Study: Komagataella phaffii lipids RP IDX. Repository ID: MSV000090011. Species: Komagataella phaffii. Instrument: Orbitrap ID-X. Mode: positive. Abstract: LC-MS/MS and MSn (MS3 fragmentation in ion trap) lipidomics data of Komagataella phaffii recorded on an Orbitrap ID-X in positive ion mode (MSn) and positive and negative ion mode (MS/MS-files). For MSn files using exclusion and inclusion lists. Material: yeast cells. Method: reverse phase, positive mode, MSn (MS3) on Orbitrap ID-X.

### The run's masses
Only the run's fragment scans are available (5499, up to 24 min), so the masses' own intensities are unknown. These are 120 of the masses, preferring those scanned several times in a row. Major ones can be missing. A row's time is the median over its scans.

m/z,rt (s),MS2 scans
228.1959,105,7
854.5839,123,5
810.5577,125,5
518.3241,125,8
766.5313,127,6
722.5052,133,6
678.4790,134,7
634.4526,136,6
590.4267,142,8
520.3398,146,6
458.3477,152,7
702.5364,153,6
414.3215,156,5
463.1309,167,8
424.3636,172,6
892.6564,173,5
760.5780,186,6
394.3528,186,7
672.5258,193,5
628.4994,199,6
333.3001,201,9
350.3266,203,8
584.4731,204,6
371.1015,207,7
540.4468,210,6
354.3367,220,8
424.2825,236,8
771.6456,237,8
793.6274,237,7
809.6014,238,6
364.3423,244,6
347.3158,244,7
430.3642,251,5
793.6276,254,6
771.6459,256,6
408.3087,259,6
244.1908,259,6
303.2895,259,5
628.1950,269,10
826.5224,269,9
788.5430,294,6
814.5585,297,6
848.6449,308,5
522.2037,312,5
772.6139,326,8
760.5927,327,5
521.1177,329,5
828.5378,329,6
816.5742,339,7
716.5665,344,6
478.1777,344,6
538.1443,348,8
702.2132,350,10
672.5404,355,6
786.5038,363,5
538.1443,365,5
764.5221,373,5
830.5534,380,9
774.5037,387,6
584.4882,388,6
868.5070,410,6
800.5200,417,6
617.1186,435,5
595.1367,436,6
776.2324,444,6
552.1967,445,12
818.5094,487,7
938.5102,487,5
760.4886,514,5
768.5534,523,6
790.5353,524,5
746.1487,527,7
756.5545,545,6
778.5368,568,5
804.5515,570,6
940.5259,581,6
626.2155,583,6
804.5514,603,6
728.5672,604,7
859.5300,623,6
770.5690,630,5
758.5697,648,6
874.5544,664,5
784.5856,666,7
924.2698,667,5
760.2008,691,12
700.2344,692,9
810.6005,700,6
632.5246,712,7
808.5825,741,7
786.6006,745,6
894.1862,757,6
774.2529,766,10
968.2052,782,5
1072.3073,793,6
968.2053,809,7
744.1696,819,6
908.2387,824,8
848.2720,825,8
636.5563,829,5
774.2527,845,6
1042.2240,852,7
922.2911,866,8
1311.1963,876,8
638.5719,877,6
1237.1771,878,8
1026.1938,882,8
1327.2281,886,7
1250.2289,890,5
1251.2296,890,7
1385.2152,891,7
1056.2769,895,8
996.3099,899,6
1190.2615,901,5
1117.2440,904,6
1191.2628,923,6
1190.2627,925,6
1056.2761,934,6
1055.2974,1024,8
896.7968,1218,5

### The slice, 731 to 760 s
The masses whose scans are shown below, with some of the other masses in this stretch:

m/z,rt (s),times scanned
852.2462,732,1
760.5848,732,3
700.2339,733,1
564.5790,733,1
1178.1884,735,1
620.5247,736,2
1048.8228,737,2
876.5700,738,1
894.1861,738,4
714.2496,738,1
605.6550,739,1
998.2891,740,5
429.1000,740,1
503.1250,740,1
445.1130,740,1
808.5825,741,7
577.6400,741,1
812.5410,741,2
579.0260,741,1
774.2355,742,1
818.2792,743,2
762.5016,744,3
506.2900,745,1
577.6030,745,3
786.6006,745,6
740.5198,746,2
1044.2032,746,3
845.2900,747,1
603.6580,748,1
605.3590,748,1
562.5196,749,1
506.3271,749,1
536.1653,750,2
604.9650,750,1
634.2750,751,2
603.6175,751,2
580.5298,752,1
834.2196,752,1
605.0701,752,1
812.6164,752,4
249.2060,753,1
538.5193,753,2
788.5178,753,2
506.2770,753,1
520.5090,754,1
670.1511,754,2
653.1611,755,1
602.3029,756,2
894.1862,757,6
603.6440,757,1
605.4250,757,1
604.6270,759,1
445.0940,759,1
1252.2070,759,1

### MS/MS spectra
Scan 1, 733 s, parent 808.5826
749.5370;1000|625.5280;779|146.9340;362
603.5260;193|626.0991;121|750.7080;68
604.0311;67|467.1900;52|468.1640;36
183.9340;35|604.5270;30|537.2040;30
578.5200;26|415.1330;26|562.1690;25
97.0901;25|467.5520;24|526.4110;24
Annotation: Tentative composition C44H84NNaO8P+. Another ion of the same compound would help confirm this.

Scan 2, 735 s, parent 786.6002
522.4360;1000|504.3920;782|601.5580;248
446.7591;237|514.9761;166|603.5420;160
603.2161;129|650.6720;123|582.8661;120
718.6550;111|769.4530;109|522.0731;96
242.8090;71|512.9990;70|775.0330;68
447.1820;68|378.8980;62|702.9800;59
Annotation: Tentative composition C44H85NO8P+.

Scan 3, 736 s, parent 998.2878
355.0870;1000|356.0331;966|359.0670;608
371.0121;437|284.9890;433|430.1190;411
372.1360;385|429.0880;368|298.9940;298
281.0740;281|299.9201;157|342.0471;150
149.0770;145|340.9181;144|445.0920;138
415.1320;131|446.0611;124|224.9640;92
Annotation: Likely siloxane background ion. A better scan would help confirm this. Estimated probability 0.93.

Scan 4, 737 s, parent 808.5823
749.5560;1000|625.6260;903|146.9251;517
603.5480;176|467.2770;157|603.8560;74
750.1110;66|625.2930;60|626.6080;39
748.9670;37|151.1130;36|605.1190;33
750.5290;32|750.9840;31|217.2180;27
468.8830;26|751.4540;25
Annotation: Tentative composition C44H84NNaO8P+. Another ion of the same compound would help confirm this.

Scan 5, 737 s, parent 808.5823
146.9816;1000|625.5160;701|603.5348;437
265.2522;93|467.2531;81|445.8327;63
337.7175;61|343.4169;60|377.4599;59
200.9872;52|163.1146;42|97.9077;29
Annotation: Tentative composition C44H84NNaO8P+. Another ion of the same compound would help confirm this. Estimated probability 0.82.
Peaks: 146.9816: C2H5NaO4P+; 265.2522: C18H33O+; 467.2531: C23H41NaO6P+; 603.5348: C39H71O4+

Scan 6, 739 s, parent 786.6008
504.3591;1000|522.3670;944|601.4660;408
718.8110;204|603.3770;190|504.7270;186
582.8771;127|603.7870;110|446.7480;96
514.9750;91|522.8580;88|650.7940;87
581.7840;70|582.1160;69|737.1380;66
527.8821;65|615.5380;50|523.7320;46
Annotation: Tentative composition C44H85NO8P+.

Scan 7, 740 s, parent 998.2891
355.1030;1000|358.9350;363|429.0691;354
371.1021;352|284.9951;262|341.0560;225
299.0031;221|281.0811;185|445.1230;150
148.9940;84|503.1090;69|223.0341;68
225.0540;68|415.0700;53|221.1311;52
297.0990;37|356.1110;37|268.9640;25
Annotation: Likely siloxane background ion. A better scan would help confirm this. Estimated probability 0.93.

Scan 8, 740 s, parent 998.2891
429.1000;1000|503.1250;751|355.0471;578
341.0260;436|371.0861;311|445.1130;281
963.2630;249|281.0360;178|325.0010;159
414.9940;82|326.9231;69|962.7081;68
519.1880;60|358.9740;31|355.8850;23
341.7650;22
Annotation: Likely siloxane background ion. A better scan would help confirm this. Estimated probability 0.93.

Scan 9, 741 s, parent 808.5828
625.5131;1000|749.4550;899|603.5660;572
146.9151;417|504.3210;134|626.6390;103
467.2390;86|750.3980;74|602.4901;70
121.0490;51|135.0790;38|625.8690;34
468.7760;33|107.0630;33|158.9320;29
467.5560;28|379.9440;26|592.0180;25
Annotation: Tentative composition C44H84NNaO8P+.

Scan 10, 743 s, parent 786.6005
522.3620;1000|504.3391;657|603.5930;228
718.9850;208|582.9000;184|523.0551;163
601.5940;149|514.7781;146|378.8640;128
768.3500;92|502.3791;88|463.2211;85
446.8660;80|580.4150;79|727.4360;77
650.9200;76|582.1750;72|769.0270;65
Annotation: Tentative composition C44H85NO8P+. Some main peaks are unassigned, so the spectrum may be mixed.

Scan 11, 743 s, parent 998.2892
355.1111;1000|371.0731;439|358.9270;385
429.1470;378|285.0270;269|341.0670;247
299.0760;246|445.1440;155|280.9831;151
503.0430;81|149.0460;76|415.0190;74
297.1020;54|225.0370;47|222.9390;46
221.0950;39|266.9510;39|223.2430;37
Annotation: Likely siloxane background ion. A better scan would help confirm this. Estimated probability 0.93.

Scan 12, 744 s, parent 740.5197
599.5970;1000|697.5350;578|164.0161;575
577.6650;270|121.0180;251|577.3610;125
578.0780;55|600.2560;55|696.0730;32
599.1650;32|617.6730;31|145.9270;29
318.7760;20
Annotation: The ion is C39H76NNaO8P+. A better scan would help confirm this.

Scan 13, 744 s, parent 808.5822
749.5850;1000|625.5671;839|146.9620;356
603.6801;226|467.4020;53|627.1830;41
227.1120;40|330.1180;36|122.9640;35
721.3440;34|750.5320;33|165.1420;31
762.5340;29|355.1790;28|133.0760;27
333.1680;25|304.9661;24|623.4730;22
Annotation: Tentative composition C44H84NNaO8P+. Another ion of the same compound would help confirm this.

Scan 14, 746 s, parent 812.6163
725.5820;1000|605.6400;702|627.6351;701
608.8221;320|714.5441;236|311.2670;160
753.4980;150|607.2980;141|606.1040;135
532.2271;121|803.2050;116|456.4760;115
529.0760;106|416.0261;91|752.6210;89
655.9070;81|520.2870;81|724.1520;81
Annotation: Tentatively the lipid PC 38:3 (C46H86NO8P, [M+H]+).

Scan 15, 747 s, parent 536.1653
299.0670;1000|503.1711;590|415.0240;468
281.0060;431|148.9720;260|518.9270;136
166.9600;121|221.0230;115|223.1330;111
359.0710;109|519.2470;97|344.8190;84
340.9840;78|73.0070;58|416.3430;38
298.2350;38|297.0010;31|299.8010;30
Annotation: Likely siloxane background ion. A better scan would help confirm this. Estimated probability 0.93.

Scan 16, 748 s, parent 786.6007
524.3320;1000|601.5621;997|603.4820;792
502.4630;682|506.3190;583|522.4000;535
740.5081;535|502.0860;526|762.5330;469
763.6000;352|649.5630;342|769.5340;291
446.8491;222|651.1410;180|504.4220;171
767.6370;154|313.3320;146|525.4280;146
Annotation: Tentative composition C44H85NO8P+. A better scan would help confirm this.

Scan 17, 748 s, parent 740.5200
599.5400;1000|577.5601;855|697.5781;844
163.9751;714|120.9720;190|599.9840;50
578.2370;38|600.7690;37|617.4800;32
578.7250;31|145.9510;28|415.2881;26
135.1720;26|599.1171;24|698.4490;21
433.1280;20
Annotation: The ion is C39H76NNaO8P+. A better scan would help confirm this.

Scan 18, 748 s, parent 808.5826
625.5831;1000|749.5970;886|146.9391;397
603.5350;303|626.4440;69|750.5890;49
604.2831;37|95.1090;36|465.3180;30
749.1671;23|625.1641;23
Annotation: Likely the lipid PC 36:2 (C44H84NO8P, [M+Na]+). Another ion of the same compound would help confirm this. Estimated probability 0.70.
Peaks: 603.5350: C39H71O4+

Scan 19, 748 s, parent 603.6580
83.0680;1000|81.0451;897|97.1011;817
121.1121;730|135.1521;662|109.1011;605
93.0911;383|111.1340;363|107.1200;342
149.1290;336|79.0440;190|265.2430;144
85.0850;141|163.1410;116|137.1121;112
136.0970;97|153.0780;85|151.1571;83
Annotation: Low-mass fragments fit 136.0970 C5H14NO3+, 109.1011 C8H13+, 97.1011 C7H13+, 81.0451 C4H5N2+.

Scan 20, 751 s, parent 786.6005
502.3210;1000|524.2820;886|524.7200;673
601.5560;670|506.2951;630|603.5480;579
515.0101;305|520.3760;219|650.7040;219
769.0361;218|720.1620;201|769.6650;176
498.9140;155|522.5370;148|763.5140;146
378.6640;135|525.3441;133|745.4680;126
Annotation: Appears at about the same time as scan 18, and the two masses fit one molecule, C44H84NO8P, as [M+Na]+ there and [M+H]+ here. That would make the ion C44H85NO8P+.

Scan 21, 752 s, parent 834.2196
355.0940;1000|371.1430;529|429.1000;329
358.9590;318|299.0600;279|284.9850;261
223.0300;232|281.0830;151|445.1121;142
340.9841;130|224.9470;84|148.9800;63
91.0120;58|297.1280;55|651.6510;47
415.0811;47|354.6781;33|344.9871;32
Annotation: Likely siloxane background ion. A better scan would help confirm this. Estimated probability 0.93.

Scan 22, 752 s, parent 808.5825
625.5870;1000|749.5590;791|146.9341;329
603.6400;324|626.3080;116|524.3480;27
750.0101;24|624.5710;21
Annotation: Tentative composition C44H84NNaO8P+. Another ion of the same compound would help confirm this.

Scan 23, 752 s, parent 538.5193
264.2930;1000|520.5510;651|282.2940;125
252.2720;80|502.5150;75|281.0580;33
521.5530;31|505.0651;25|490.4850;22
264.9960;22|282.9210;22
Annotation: The ion is C34H68NO3+. A better scan would help confirm this. Some main peaks are unassigned, so the spectrum may be mixed.

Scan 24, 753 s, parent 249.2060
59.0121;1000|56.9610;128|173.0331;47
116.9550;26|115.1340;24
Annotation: Tentative composition C13H29O4+. Estimated probability 0.68.
Peaks: 59.0121: C2H3O2+

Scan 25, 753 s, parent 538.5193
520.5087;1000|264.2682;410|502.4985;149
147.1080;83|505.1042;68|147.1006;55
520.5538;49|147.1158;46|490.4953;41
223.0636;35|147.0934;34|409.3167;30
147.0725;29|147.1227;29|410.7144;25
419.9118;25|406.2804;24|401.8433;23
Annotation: Tentatively the lipid Cer 34:1;O2 (C34H67NO3, [M+H]+). Estimated probability 0.58.
Peaks: 147.1006: C7H15O3+; 147.1158: C11H15+; 264.2682: C18H34N+; 502.4985: C34H64NO+ (2 H2O lost); 520.5087: C34H66NO2+ (H2O lost)

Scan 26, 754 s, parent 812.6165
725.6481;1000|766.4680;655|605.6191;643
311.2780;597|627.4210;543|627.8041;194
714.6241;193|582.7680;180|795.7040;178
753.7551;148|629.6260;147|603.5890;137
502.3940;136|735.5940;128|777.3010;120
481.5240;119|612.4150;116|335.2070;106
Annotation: Tentative composition C46H87NO8P+.

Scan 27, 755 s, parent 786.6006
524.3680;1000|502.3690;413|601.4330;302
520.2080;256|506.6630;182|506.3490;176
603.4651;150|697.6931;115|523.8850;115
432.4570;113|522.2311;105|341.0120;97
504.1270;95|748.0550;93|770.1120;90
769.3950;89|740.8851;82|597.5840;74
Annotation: Elutes with scan 18, and the two masses fit one molecule, C44H84NO8P, as [M+Na]+ there and [M+H]+ here. The ion is then C44H85NO8P+.

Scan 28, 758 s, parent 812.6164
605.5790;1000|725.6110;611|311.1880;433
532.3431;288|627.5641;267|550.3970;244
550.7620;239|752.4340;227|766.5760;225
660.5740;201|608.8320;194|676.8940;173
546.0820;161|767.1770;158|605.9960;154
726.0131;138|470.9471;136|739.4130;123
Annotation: Tentative composition C46H87NO8P+. A better scan would help confirm this.

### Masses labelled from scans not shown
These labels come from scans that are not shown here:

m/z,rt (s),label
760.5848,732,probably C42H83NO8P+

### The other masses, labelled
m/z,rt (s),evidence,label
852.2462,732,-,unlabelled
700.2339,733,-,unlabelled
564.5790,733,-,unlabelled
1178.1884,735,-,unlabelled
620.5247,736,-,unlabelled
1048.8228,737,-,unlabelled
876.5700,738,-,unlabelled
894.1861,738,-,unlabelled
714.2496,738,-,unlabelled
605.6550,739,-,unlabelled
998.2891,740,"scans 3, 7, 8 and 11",probably a siloxane background ion
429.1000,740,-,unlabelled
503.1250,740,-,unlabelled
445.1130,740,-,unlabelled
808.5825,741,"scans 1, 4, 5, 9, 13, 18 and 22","likely PC 36:2, C44H84NO8P [M+Na]+"
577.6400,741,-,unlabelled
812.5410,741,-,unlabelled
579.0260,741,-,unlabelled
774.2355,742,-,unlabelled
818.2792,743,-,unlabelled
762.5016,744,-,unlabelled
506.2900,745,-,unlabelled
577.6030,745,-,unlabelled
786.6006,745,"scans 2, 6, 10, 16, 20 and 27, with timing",probably [M+H]+ of the molecule that gives 808.5825 (likely PC 36:2)
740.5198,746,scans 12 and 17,probably C39H76NNaO8P+
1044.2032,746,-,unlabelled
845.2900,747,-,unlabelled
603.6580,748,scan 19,unlabelled
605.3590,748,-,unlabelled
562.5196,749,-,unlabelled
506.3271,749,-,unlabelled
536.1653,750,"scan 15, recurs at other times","probably a siloxane background ion (perhaps background, or a peak's tail)"
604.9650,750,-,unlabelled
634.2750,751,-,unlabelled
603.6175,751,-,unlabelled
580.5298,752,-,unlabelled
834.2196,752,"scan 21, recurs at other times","probably a siloxane background ion (perhaps background, or a peak's tail)"
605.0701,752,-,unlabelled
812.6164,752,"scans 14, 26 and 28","tentatively PC 38:3, C46H86NO8P [M+H]+"
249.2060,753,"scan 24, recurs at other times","tentatively C13H29O4+ (perhaps background, or a peak's tail)"
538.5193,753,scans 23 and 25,"tentatively Cer 34:1;O2, C34H67NO3 [M+H]+"
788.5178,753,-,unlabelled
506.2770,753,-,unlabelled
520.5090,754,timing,probably [M+H-H2O]+ of the molecule that gives 538.5193 (tentatively Cer 34:1;O2)
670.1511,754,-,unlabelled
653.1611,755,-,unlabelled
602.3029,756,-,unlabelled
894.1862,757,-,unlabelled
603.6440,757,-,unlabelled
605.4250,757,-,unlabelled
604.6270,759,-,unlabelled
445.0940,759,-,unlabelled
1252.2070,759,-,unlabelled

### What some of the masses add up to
- At 741 s, 2 masses probably come from one molecule, likely PC 36:2 (C44H84NO8P): 808.5825 [M+Na]+ and 786.6006 [M+H]+.
- At 753 s, 2 masses probably come from one molecule, tentatively Cer 34:1;O2 (C34H67NO3): 538.5193 [M+H]+ and 520.5090 [M+H-H2O]+.